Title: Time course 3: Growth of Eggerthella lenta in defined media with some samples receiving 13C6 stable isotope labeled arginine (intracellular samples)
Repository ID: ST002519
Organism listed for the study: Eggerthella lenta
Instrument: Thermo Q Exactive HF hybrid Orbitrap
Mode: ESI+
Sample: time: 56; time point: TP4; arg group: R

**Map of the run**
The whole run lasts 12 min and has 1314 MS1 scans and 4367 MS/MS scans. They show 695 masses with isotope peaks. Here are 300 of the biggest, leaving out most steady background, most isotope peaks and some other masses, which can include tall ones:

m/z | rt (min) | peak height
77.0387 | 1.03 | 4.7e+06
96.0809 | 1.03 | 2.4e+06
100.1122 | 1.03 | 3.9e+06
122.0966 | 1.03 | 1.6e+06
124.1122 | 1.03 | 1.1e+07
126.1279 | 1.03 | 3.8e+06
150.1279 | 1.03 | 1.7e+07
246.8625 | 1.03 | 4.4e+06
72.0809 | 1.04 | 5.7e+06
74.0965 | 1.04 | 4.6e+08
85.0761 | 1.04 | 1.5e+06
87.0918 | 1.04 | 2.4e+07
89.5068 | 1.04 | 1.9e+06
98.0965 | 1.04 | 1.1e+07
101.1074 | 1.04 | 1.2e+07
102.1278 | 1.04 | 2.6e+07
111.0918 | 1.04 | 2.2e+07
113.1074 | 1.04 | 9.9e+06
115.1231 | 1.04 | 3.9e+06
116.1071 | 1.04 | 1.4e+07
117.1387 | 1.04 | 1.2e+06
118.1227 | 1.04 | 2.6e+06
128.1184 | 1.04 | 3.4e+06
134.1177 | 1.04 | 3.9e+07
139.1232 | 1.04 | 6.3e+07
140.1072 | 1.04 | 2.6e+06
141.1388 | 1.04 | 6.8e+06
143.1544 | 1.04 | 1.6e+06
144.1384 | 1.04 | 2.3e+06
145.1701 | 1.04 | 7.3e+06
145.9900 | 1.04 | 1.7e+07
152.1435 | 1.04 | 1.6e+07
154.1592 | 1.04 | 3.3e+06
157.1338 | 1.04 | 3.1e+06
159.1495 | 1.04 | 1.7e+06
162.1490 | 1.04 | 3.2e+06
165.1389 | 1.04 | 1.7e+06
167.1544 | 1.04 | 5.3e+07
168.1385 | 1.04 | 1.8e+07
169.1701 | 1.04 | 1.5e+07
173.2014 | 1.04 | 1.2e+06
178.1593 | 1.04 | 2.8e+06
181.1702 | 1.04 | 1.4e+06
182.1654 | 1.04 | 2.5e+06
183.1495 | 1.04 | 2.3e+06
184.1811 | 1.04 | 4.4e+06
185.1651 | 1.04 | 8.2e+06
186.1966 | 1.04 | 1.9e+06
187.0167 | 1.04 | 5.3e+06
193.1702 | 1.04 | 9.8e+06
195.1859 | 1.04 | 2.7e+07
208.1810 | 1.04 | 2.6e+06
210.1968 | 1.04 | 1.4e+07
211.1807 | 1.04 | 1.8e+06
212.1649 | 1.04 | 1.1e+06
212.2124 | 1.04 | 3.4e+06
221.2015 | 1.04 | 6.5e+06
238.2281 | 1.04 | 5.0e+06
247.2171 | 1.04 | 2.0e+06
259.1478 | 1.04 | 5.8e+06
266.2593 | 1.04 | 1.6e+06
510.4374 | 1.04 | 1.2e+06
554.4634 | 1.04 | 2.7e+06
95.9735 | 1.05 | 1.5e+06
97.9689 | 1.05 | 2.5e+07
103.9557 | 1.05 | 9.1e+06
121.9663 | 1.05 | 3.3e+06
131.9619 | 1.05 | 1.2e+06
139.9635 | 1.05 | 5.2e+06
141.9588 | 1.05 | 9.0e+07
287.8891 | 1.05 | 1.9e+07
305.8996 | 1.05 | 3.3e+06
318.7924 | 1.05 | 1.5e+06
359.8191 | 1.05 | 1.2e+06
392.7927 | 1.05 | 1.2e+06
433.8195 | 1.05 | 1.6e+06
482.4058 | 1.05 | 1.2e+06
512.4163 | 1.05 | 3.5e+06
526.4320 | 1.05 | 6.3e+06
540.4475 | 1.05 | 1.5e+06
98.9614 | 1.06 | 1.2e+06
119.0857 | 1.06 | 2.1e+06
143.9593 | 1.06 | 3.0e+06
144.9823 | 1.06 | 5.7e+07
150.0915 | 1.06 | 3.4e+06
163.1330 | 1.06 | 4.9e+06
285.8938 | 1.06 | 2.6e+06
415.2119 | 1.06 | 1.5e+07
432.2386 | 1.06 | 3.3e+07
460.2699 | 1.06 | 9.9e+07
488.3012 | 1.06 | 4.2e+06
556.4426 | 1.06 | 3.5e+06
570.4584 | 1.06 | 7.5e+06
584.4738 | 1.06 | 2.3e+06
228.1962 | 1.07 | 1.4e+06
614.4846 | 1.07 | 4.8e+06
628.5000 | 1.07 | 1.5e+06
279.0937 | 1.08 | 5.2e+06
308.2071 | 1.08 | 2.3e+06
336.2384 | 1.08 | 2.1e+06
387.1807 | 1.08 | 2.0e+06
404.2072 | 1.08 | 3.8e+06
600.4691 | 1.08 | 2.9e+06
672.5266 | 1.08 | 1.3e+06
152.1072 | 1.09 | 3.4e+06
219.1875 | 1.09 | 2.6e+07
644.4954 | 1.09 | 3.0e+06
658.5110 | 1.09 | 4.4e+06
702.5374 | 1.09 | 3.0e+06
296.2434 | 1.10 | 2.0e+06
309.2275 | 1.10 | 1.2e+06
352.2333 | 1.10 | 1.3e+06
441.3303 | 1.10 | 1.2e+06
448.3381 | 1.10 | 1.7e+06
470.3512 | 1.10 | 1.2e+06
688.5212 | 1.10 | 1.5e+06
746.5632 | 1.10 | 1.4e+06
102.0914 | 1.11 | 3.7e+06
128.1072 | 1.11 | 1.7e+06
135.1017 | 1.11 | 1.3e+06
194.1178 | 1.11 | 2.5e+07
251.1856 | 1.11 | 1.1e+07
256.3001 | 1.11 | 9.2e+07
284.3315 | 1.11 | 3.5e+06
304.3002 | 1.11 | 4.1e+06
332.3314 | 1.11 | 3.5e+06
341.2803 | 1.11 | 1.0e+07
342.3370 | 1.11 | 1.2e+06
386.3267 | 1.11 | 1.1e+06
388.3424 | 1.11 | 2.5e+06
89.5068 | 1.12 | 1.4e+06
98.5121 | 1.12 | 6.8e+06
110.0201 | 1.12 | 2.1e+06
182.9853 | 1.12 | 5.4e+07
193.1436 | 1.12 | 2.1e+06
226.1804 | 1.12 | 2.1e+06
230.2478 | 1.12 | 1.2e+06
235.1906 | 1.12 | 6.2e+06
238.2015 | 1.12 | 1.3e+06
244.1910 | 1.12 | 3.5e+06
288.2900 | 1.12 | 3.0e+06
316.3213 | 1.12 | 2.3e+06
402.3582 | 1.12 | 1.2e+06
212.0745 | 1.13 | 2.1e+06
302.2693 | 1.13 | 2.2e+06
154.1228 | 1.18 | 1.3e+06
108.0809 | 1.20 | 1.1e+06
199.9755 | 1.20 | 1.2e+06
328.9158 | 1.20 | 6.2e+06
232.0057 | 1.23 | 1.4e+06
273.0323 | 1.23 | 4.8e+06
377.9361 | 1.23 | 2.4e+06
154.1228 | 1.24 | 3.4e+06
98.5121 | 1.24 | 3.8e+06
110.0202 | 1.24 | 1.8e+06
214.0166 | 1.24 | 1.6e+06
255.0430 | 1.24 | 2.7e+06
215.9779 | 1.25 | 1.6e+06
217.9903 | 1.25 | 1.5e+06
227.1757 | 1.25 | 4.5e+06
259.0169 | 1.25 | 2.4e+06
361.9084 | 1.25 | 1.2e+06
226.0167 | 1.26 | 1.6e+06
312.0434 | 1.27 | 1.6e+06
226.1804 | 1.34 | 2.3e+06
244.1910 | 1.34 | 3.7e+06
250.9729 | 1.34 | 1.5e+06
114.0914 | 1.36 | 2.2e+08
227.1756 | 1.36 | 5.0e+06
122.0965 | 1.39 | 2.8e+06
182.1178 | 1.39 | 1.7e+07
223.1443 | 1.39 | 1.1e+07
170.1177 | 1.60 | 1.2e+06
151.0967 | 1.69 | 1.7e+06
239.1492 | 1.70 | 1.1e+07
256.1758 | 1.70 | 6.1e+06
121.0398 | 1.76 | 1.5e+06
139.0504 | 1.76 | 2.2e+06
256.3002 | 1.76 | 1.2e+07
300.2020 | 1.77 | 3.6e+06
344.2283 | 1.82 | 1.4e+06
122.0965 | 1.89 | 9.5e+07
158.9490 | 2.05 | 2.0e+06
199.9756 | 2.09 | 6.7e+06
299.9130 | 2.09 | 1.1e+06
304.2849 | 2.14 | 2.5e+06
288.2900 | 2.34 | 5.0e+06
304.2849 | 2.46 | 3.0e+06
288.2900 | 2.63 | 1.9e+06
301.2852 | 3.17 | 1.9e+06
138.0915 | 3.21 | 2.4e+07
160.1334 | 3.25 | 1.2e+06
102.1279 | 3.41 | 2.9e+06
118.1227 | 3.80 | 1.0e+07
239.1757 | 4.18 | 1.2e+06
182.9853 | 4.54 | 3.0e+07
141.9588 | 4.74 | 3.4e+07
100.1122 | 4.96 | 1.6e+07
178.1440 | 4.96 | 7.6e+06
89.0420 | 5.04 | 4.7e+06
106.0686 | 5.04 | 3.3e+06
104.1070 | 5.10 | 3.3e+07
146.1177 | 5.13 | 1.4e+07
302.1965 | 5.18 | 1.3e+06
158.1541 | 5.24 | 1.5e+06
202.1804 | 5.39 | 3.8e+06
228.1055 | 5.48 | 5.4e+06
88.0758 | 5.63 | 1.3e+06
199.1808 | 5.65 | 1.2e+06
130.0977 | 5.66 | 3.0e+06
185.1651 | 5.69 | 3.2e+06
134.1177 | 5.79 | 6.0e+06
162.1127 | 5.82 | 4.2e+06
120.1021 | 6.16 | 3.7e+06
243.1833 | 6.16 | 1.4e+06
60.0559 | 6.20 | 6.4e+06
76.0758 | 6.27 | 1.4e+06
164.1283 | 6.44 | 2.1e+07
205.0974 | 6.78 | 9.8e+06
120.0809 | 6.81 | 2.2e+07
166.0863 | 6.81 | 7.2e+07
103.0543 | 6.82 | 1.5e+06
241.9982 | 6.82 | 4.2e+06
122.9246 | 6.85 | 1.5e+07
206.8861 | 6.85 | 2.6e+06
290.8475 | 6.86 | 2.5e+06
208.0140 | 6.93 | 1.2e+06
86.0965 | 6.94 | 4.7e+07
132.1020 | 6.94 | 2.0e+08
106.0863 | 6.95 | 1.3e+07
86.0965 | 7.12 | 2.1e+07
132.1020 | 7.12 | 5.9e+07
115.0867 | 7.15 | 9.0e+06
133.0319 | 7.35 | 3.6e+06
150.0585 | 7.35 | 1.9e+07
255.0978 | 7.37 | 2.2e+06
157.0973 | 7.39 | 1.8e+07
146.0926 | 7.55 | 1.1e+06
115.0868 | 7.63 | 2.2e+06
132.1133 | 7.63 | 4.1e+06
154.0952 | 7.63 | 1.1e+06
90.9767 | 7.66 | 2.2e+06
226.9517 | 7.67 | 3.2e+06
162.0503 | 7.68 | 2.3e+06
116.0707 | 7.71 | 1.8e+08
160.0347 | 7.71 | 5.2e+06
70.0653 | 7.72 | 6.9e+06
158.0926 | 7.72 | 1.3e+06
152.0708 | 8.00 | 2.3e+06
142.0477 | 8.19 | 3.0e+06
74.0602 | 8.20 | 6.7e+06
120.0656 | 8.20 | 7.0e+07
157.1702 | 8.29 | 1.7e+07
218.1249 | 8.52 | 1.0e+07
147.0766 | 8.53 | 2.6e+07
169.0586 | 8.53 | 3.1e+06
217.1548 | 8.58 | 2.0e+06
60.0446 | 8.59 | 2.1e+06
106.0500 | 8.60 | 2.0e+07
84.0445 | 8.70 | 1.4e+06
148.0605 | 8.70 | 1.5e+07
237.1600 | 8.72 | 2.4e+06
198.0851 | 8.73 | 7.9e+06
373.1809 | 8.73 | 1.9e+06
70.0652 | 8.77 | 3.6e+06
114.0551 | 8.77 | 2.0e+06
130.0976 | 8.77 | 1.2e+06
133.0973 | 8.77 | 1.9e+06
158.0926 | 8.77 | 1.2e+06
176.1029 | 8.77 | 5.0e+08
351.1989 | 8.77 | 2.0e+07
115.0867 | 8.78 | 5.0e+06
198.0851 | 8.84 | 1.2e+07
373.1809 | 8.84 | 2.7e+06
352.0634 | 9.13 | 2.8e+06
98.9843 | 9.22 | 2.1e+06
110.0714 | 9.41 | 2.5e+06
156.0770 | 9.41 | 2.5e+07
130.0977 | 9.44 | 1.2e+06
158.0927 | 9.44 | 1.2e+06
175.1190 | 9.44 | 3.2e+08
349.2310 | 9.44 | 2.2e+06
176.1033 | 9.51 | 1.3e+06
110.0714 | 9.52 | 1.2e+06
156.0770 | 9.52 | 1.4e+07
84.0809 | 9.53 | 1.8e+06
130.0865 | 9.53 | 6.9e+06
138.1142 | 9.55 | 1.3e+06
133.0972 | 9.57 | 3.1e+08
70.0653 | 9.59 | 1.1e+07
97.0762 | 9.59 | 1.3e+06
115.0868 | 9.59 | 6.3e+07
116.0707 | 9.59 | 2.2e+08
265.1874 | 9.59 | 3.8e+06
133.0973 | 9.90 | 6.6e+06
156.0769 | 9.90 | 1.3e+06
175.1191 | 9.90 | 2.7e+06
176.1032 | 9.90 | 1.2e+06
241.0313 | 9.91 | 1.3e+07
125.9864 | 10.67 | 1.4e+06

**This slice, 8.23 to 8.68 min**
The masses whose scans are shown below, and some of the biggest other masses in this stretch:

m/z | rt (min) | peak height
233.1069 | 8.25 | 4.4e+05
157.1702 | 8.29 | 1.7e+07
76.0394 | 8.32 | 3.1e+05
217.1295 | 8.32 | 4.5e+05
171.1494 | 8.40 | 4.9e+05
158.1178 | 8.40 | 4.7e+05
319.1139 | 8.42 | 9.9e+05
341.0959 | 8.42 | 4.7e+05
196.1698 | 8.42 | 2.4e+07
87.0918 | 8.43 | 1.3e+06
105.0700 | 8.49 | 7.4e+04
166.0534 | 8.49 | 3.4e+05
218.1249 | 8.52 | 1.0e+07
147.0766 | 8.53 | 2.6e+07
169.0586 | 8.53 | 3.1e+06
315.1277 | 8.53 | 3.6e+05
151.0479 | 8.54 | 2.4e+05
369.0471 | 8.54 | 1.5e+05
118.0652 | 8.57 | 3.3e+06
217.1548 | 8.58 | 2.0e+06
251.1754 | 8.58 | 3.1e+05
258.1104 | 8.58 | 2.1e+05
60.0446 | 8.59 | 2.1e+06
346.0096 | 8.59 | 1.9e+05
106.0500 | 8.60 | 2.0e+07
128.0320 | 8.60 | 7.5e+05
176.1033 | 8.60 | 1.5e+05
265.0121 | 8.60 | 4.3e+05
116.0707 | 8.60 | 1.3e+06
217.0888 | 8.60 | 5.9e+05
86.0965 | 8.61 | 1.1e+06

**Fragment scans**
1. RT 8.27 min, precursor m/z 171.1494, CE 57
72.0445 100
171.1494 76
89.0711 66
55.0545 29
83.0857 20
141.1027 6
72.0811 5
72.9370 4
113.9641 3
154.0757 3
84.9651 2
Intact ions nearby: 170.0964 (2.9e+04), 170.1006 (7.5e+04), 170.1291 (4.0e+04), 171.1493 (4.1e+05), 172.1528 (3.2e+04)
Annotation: C9H19N2O+; most likely C9H18N2O as [M+H]+. No structure assigned.
Possible structures for C9H18N2O [M+H]+ (probability):
  0.28 3-Cyclohexyl-1,1-dimethylurea, CN(C)C(=O)NC1CCCCC1
  0.72 other
Assigned peaks:
  171.1494 = C9H19N2O+ (precursor)
  141.1027 = C7H13N2O+ (C2H6 lost)
  89.0711 = C3H9N2O+ (C6H10 lost)
  83.0857 = C6H11+ (C3H8N2O lost)
  72.0811 = C4H10N+ (C5H9NO lost)
  72.0445 = C3H6NO+ (C6H13N lost)
  55.0545 = C4H7+ (C5H12N2O lost)

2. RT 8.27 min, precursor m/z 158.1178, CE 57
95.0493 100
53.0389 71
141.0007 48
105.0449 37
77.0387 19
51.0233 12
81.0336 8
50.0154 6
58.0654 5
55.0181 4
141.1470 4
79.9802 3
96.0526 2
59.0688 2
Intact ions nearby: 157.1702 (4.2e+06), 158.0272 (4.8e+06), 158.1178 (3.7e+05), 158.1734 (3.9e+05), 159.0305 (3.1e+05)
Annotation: The ion is C8H16NO2+.
Assigned peaks:
  95.0493 = C6H7O+
  81.0336 = C5H5O+
  77.0387 = C6H5+
  58.0654 = C3H8N+ (C5H8O2 lost)
  53.0389 = C4H5+ (C4H11NO2 lost)
  51.0233 = C4H3+

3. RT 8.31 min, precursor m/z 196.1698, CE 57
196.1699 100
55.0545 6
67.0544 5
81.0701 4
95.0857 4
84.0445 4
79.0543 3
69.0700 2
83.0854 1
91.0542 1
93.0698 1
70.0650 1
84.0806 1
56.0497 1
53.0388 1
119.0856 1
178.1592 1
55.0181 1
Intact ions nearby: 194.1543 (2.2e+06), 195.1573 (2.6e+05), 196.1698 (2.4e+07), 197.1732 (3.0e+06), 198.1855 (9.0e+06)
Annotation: C12H22NO+; most likely C12H21NO as [M+H]+. No structure assigned.
Possible structures for C12H21NO [M+H]+ (probability):
  0.17 5-[(E)-oct-1-enyl]pyrrolidin-2-one, CCCCCCC=CC1CCC(=O)N1
  0.83 other
Assigned peaks:
  196.1699 = C12H22NO+ (precursor)
  178.1592 = C12H20N+ (H2O lost)
  119.0856 = C9H11+
  95.0857 = C7H11+ (C5H11NO lost)
  93.0698 = C7H9+ (C5H13NO lost)
  91.0542 = C7H7+
  84.0806 = C5H10N+ (C7H12O lost)
  84.0445 = C4H6NO+ (C8H16 lost)
  83.0854 = C6H11+ (C6H11NO lost)
  81.0701 = C6H9+ (C6H13NO lost)
  79.0543 = C6H7+ (C6H15NO lost)
  70.0650 = C4H8N+ (C8H14O lost)
  69.0700 = C5H9+ (C7H13NO lost)
  67.0544 = C5H7+ (C7H15NO lost)
  56.0497 = C3H6N+ (C9H16O lost)
  55.0545 = C4H7+ (C8H15NO lost)
  55.0181 = C3H3O+ (C9H19N lost)
  53.0388 = C4H5+ (C8H17NO lost)

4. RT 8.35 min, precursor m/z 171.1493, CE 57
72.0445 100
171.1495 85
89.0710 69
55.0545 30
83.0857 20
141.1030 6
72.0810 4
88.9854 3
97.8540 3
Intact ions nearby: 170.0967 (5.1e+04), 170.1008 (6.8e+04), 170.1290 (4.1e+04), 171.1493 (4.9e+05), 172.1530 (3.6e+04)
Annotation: C9H19N2O+; most likely C9H18N2O as [M+H]+. No structure assigned.
Possible structures for C9H18N2O [M+H]+ (probability):
  0.28 3-Cyclohexyl-1,1-dimethylurea, CN(C)C(=O)NC1CCCCC1
  0.72 other
Assigned peaks:
  171.1495 = C9H19N2O+ (precursor)
  141.1030 = C7H13N2O+ (C2H6 lost)
  89.0710 = C3H9N2O+ (C6H10 lost)
  83.0857 = C6H11+ (C3H8N2O lost)
  72.0445 = C3H6NO+ (C6H13N lost)
  55.0545 = C4H7+ (C5H12N2O lost)

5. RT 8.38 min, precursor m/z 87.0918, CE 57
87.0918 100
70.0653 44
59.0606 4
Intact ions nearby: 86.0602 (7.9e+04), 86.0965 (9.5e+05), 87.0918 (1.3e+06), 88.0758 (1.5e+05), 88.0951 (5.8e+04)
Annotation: The ion is C4H11N2+.
Assigned peaks:
  87.0918 = C4H11N2+ (precursor)
  70.0653 = C4H8N+ (NH3 lost)
  59.0606 = C2H7N2+ (C2H4 lost)

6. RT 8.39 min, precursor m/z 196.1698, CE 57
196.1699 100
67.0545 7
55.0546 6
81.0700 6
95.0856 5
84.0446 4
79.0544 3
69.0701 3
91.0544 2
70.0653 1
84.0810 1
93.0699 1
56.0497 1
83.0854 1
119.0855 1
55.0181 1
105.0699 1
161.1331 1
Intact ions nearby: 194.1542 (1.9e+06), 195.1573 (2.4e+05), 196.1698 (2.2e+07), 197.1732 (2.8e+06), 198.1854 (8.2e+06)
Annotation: C12H22NO+; most likely C12H21NO as [M+H]+. No structure assigned.
Possible structures for C12H21NO [M+H]+ (probability):
  0.16 5-[(E)-oct-1-enyl]pyrrolidin-2-one, CCCCCCC=CC1CCC(=O)N1
  0.84 other
Assigned peaks:
  196.1699 = C12H22NO+ (precursor)
  161.1331 = C12H17+ (H2O + NH3 lost)
  119.0855 = C9H11+
  105.0699 = C8H9+
  95.0856 = C7H11+ (C5H11NO lost)
  93.0699 = C7H9+ (C5H13NO lost)
  91.0544 = C7H7+
  84.0810 = C5H10N+ (C7H12O lost)
  84.0446 = C4H6NO+ (C8H16 lost)
  83.0854 = C6H11+ (C6H11NO lost)
  81.0700 = C6H9+ (C6H13NO lost)
  79.0544 = C6H7+ (C6H15NO lost)
  70.0653 = C4H8N+ (C8H14O lost)
  69.0701 = C5H9+ (C7H13NO lost)
  67.0545 = C5H7+ (C7H15NO lost)
  56.0497 = C3H6N+ (C9H16O lost)
  55.0546 = C4H7+ (C8H15NO lost)
  55.0181 = C3H3O+ (C9H19N lost)

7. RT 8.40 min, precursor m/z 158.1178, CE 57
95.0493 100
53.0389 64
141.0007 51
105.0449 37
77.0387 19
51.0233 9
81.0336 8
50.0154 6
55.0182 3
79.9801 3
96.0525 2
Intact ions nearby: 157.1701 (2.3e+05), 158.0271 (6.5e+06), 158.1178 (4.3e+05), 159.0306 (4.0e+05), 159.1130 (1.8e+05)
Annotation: The ion is C8H16NO2+.
Assigned peaks:
  95.0493 = C6H7O+
  81.0336 = C5H5O+
  77.0387 = C6H5+
  53.0389 = C4H5+ (C4H11NO2 lost)
  51.0233 = C4H3+

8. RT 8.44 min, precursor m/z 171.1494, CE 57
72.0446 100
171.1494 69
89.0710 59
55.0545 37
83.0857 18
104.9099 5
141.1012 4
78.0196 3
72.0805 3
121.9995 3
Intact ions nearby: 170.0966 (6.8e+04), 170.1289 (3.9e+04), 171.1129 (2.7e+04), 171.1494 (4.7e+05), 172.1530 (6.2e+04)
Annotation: C9H19N2O+; most likely C9H18N2O as [M+H]+. No structure assigned.
Possible structures for C9H18N2O [M+H]+ (probability):
  0.27 3-Cyclohexyl-1,1-dimethylurea, CN(C)C(=O)NC1CCCCC1
  0.73 other
Assigned peaks:
  171.1494 = C9H19N2O+ (precursor)
  89.0710 = C3H9N2O+ (C6H10 lost)
  83.0857 = C6H11+ (C3H8N2O lost)
  72.0446 = C3H6NO+ (C6H13N lost)
  55.0545 = C4H7+ (C5H12N2O lost)

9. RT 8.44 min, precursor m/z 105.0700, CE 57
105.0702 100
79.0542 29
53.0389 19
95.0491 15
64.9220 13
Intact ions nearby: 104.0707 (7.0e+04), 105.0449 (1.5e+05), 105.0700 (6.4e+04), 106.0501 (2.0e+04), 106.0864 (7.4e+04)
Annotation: The ion is C8H9+.
Assigned peaks:
  105.0702 = C8H9+ (precursor)
  79.0542 = C6H7+ (C2H2 lost)
  53.0389 = C4H5+ (C4H4 lost)

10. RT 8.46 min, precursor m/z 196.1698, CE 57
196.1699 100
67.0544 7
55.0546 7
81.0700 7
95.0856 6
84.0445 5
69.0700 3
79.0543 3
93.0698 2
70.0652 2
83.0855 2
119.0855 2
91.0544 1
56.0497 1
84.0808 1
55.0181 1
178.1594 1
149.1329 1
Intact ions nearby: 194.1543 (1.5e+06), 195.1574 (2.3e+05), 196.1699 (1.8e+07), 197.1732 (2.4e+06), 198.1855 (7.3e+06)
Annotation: C12H22NO+; most likely C12H21NO as [M+H]+. No structure assigned.
Possible structures for C12H21NO [M+H]+ (probability):
  0.16 5-[(E)-oct-1-enyl]pyrrolidin-2-one, CCCCCCC=CC1CCC(=O)N1
  0.84 other
Assigned peaks:
  196.1699 = C12H22NO+ (precursor)
  178.1594 = C12H20N+ (H2O lost)
  149.1329 = C11H17+ (CH5NO lost)
  119.0855 = C9H11+
  95.0856 = C7H11+ (C5H11NO lost)
  93.0698 = C7H9+ (C5H13NO lost)
  91.0544 = C7H7+
  84.0808 = C5H10N+ (C7H12O lost)
  84.0445 = C4H6NO+ (C8H16 lost)
  83.0855 = C6H11+ (C6H11NO lost)
  81.0700 = C6H9+ (C6H13NO lost)
  79.0543 = C6H7+ (C6H15NO lost)
  70.0652 = C4H8N+ (C8H14O lost)
  69.0700 = C5H9+ (C7H13NO lost)
  67.0544 = C5H7+ (C7H15NO lost)
  56.0497 = C3H6N+ (C9H16O lost)
  55.0546 = C4H7+ (C8H15NO lost)
  55.0181 = C3H3O+ (C9H19N lost)

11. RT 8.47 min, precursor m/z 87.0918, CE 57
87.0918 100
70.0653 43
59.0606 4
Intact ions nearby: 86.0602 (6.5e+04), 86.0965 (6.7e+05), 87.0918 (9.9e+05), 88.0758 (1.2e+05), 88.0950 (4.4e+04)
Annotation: The ion is C4H11N2+.
Assigned peaks:
  87.0918 = C4H11N2+ (precursor)
  70.0653 = C4H8N+ (NH3 lost)
  59.0606 = C2H7N2+ (C2H4 lost)

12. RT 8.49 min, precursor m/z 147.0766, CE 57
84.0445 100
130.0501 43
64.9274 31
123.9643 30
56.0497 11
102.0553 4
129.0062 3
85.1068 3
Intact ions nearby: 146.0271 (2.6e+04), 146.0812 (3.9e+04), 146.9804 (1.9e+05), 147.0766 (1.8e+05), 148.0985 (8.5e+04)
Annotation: C5H10N2O3, seen as [M+H]+; assigned to Glutamine, NC(=O)CCC(N)C(=O)O.
Possible structures for C5H10N2O3 [M+H]+ (probability):
  0.90 Glutamine, NC(=O)CCC(N)C(=O)O
  0.10 other
Assigned peaks:
  130.0501 = C5H8NO3+ (NH3 lost)
  84.0445 = C4H6NO+ (CH5NO2 lost)
  56.0497 = C3H6N+ (C2H5NO3 lost)

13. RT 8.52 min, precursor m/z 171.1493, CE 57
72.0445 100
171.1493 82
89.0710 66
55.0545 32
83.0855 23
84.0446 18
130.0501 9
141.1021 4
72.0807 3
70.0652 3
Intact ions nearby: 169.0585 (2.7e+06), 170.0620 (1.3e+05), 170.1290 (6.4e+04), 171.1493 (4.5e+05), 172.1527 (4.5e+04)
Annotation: [M+H]+ of C9H18N2O; best candidate, uncertain: 3-Cyclohexyl-1,1-dimethylurea, CN(C)C(=O)NC1CCCCC1.
Possible structures for C9H18N2O [M+H]+ (probability):
  0.54 3-Cyclohexyl-1,1-dimethylurea, CN(C)C(=O)NC1CCCCC1
  0.46 other
Assigned peaks:
  171.1493 = C9H19N2O+ (precursor)
  89.0710 = C3H9N2O+ (C6H10 lost)
  84.0446 = C4H6NO+ (C5H13N lost)
  83.0855 = C6H11+ (C3H8N2O lost)
  72.0445 = C3H6NO+ (C6H13N lost)
  55.0545 = C4H7+ (C5H12N2O lost)

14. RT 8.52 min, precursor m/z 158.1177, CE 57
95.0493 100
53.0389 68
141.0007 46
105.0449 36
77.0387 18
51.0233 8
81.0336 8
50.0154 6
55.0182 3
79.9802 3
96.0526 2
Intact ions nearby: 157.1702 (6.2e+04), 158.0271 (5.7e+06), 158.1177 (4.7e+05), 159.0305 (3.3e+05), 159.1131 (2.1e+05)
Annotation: The ion is C8H16NO2+.
Assigned peaks:
  95.0493 = C6H7O+
  81.0336 = C5H5O+
  77.0387 = C6H5+
  53.0389 = C4H5+ (C4H11NO2 lost)
  51.0233 = C4H3+

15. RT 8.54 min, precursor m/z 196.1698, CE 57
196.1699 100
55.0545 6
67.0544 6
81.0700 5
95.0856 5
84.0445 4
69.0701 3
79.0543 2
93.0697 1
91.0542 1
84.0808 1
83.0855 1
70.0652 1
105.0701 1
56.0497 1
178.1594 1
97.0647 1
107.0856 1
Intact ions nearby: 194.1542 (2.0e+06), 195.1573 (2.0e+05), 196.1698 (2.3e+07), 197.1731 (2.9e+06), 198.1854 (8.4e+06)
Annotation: C12H22NO+; most likely C12H21NO as [M+H]+. No structure assigned.
Possible structures for C12H21NO [M+H]+ (probability):
  0.16 5-[(E)-oct-1-enyl]pyrrolidin-2-one, CCCCCCC=CC1CCC(=O)N1
  0.84 other
Assigned peaks:
  196.1699 = C12H22NO+ (precursor)
  178.1594 = C12H20N+ (H2O lost)
  107.0856 = C8H11+ (C4H11NO lost)
  105.0701 = C8H9+
  97.0647 = C6H9O+ (C6H13N lost)
  95.0856 = C7H11+ (C5H11NO lost)
  93.0697 = C7H9+ (C5H13NO lost)
  91.0542 = C7H7+
  84.0808 = C5H10N+ (C7H12O lost)
  84.0445 = C4H6NO+ (C8H16 lost)
  83.0855 = C6H11+ (C6H11NO lost)
  81.0700 = C6H9+ (C6H13NO lost)
  79.0543 = C6H7+ (C6H15NO lost)
  70.0652 = C4H8N+ (C8H14O lost)
  69.0701 = C5H9+ (C7H13NO lost)
  67.0544 = C5H7+ (C7H15NO lost)
  56.0497 = C3H6N+ (C9H16O lost)
  55.0545 = C4H7+ (C8H15NO lost)

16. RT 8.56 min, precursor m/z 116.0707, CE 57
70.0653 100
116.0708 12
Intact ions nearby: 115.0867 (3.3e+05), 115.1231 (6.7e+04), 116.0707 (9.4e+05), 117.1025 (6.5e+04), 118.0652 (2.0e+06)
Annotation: The ion is C5H10NO2+. Class: Carboxylic acids and derivatives. Possibly formed in the source.
Assigned peaks:
  116.0708 = C5H10NO2+ (precursor)
  70.0653 = C4H8N+ (CH2O2 lost)

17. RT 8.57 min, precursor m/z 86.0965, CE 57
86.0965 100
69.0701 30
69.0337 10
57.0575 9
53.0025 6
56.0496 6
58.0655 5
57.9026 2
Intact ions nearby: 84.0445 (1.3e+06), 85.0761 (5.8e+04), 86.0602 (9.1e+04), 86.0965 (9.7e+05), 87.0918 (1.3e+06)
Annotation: The ion is C5H12N+. Possibly formed in the source.
Assigned peaks:
  86.0965 = C5H12N+ (precursor)
  69.0701 = C5H9+ (NH3 lost)
  58.0655 = C3H8N+ (C2H4 lost)
  56.0496 = C3H6N+ (C2H6 lost)

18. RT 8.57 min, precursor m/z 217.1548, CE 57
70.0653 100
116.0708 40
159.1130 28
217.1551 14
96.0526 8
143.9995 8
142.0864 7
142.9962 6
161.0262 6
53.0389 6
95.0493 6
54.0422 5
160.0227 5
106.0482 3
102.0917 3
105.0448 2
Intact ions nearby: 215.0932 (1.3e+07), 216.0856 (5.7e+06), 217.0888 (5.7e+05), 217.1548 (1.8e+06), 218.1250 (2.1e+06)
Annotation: [M+H]+ of C10H20N2O3; best candidate, uncertain: CC(=O)CC(C)NCCCC(N)C(=O)O.
Possible structures for C10H20N2O3 [M+H]+ (probability):
  0.65 CC(=O)CC(C)NCCCC(N)C(=O)O
  0.04 CC(=O)CC(C)NC(CCCN)C(=O)O
  0.31 other
Assigned peaks:
  217.1551 = C10H21N2O3+ (precursor)
  159.1130 = C7H15N2O2+ (C3H6O lost)
  142.0864 = C7H12NO2+ (C3H9NO lost)
  116.0708 = C5H10NO2+ (C5H11NO lost)
  95.0493 = C6H7O+
  70.0653 = C4H8N+ (C6H13NO3 lost)
  53.0389 = C4H5+ (C6H16N2O3 lost)

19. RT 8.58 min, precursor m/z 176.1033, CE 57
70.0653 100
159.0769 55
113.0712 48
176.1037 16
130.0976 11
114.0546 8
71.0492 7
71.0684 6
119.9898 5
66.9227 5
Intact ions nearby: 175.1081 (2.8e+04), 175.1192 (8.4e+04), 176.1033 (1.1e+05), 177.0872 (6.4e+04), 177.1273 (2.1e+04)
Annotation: C6H13N3O3, seen as [M+H]+; assigned to Citrulline, NC(=O)NCCCC(N)C(=O)O.
Possible structures for C6H13N3O3 [M+H]+ (probability):
  0.93 Citrulline, NC(=O)NCCCC(N)C(=O)O
  0.07 other
Assigned peaks:
  176.1037 = C6H14N3O3+ (precursor)
  159.0769 = C6H11N2O3+ (NH3 lost)
  130.0976 = C5H12N3O+ (CH2O2 lost)
  114.0546 = C5H8NO2+ (CH6N2O lost)
  113.0712 = C5H9N2O+ (CH5NO2 lost)
  71.0492 = C4H7O+ (C2H7N3O2 lost)
  70.0653 = C4H8N+ (C2H6N2O3 lost)

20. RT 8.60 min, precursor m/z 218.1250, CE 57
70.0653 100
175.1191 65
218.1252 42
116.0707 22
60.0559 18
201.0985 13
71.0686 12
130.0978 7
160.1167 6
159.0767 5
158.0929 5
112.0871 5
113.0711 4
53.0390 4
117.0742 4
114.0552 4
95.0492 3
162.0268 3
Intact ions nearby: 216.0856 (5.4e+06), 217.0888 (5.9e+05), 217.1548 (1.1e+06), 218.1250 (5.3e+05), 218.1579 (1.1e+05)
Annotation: C7H16N5O3+; most likely C7H15N5O3 as [M+H]+. No structure assigned.
Possible structures for C7H15N5O3 [M+H]+ (probability):
  0.49 NC(=O)NC(CCCN=C(N)N)C(=O)O
  0.51 other
Assigned peaks:
  218.1252 = C7H16N5O3+ (precursor)
  201.0985 = C7H13N4O3+ (NH3 lost)
  175.1191 = C6H15N4O2+ (HNCO lost)
  159.0767 = C6H11N2O3+ (CH5N3 lost)
  158.0929 = C6H12N3O2+ (CH4N2O lost)
  130.0978 = C5H12N3O+ (C2H4N2O2 lost)
  116.0707 = C5H10NO2+ (C2H6N4O lost)
  113.0711 = C5H9N2O+ (C2H7N3O2 lost)
  112.0871 = C5H10N3+ (C2H6N2O3 lost)
  70.0653 = C4H8N+ (C3H8N4O3 lost)
  53.0390 = C4H5+ (C3H11N5O3 lost)

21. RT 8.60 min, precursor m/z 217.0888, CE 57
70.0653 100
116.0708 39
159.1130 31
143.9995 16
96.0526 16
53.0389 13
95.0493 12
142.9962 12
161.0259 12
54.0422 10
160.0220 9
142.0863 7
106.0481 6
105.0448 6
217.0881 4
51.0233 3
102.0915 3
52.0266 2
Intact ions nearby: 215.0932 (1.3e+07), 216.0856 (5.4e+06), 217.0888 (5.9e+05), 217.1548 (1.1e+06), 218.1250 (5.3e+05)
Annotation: Fragments with one fitting formula: 142.0863 C7H12NO2+, 95.0493 C6H7O+, 53.0389 C4H5+. No formula scored well. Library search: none. The spectrum may be mixed.

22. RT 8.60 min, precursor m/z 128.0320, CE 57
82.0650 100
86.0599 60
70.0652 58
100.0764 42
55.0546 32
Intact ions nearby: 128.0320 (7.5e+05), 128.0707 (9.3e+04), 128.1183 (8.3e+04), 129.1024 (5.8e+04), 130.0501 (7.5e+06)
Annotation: Ion formula probably C3H7NNaO3+. Some main peaks are unassigned, so the spectrum may be mixed.

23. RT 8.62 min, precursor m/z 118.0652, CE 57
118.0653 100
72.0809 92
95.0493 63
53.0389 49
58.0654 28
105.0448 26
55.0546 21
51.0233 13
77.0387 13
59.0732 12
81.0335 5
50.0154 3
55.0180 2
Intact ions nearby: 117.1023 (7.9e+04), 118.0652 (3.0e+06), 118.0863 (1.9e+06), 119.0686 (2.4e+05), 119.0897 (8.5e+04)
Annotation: The ion is C8H8N+.

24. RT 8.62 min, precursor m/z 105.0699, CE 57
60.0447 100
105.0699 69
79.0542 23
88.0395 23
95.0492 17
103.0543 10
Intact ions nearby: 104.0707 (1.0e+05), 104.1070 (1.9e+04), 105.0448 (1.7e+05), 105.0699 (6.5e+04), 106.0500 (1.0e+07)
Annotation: Fragments with one fitting formula: 103.0543 C8H7+, 79.0542 C6H7+. No formula scored well. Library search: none. The spectrum may be mixed.

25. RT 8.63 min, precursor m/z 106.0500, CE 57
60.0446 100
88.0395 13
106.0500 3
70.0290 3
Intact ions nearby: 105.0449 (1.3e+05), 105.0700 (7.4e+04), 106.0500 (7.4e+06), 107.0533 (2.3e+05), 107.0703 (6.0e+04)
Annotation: C3H7NO3, seen as [M+H]+; assigned to SERINE, NC(CO)C(=O)O.
Possible structures for C3H7NO3 [M+H]+ (probability):
  0.92 SERINE, NC(CO)C(=O)O
  0.08 other
Assigned peaks:
  106.0500 = C3H8NO3+ (precursor)
  88.0395 = C3H6NO2+ (H2O lost)
  60.0446 = C2H6NO+ (CH2O2 lost)

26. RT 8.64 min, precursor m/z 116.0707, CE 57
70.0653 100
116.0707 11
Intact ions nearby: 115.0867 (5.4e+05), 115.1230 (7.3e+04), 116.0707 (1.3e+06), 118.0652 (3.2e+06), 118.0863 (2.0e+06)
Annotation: The ion is C5H10NO2+. Possibly formed in the source.
Assigned peaks:
  116.0707 = C5H10NO2+ (precursor)
  70.0653 = C4H8N+ (CH2O2 lost)

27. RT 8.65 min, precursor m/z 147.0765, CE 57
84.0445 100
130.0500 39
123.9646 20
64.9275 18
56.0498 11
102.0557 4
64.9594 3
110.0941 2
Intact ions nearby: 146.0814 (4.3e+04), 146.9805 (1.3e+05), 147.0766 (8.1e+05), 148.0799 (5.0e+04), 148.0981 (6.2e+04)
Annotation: C5H10N2O3, seen as [M+H]+; assigned to Glutamine, NC(=O)CCC(N)C(=O)O.
Possible structures for C5H10N2O3 [M+H]+ (probability):
  0.91 Glutamine, NC(=O)CCC(N)C(=O)O
  0.09 other
Assigned peaks:
  130.0500 = C5H8NO3+ (NH3 lost)
  84.0445 = C4H6NO+ (CH5NO2 lost)
  56.0498 = C3H6N+ (C2H5NO3 lost)

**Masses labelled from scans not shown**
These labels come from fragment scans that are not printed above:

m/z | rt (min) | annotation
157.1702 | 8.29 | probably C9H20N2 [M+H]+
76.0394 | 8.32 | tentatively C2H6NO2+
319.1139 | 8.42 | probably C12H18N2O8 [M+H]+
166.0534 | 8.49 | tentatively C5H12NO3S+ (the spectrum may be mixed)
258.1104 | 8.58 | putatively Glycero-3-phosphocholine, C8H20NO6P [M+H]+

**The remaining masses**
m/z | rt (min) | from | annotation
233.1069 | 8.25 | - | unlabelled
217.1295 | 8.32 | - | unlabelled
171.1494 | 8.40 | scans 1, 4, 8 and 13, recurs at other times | tentatively 3-Cyclohexyl-1,1-dimethylurea, C9H18N2O [M+H]+ (perhaps background, or a peak's tail)
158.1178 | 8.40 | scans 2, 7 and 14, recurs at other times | C8H16NO2+ (perhaps background, or a peak's tail)
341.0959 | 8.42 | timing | probably [M+Na]+ of the molecule that gives 319.1139 (C12H18N2O8)
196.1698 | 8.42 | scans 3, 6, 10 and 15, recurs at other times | probably C12H21NO [M+H]+ (perhaps background, or a peak's tail)
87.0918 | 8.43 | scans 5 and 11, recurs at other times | C4H11N2+ (perhaps background, or a peak's tail)
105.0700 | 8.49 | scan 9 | C8H9+
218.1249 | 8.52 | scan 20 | probably C7H15N5O3 [M+H]+
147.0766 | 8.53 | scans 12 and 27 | Glutamine, C5H10N2O3 [M+H]+
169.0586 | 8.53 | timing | probably [M+Na]+ of the molecule that gives 147.0766 (Glutamine)
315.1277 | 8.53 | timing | probably [2M+Na]+ of the molecule that gives 147.0766 (Glutamine)
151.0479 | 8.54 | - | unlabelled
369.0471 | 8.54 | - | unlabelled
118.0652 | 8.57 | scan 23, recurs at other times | probably C8H8N+ (perhaps background, or a peak's tail)
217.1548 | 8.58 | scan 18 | tentatively CC(=O)CC(C)NCCCC(N)C(=O)O, C10H20N2O3 [M+H]+
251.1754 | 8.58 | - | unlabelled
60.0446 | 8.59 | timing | probably an in-source fragment of the molecule that gives 106.0500 (SERINE)
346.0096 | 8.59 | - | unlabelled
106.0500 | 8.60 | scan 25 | SERINE, C3H7NO3 [M+H]+
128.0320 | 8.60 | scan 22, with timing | probably [M+Na]+ of the molecule that gives 106.0500 (SERINE)
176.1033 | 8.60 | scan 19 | Citrulline, C6H13N3O3 [M+H]+
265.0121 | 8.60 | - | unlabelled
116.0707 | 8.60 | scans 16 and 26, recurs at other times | C5H10NO2+ (perhaps background, or a peak's tail)
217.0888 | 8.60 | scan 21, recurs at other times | unlabelled (perhaps background, or a peak's tail)
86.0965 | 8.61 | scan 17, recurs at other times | C5H12N+ (perhaps background, or a peak's tail)

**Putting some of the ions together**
- At 8.42 min, 2 masses probably come from one molecule, C12H18N2O8: 319.1139 [M+H]+ and 341.0959 [M+Na]+.
- At 8.53 min, 3 masses probably come from one molecule, Glutamine (C5H10N2O3): 147.0766 [M+H]+, 169.0586 [M+Na]+ and 315.1277 [2M+Na]+.
- At 8.60 min, 3 masses probably come from one molecule, SERINE (C3H7NO3): 106.0500 [M+H]+, 128.0320 [M+Na]+ and 60.0446 fragment.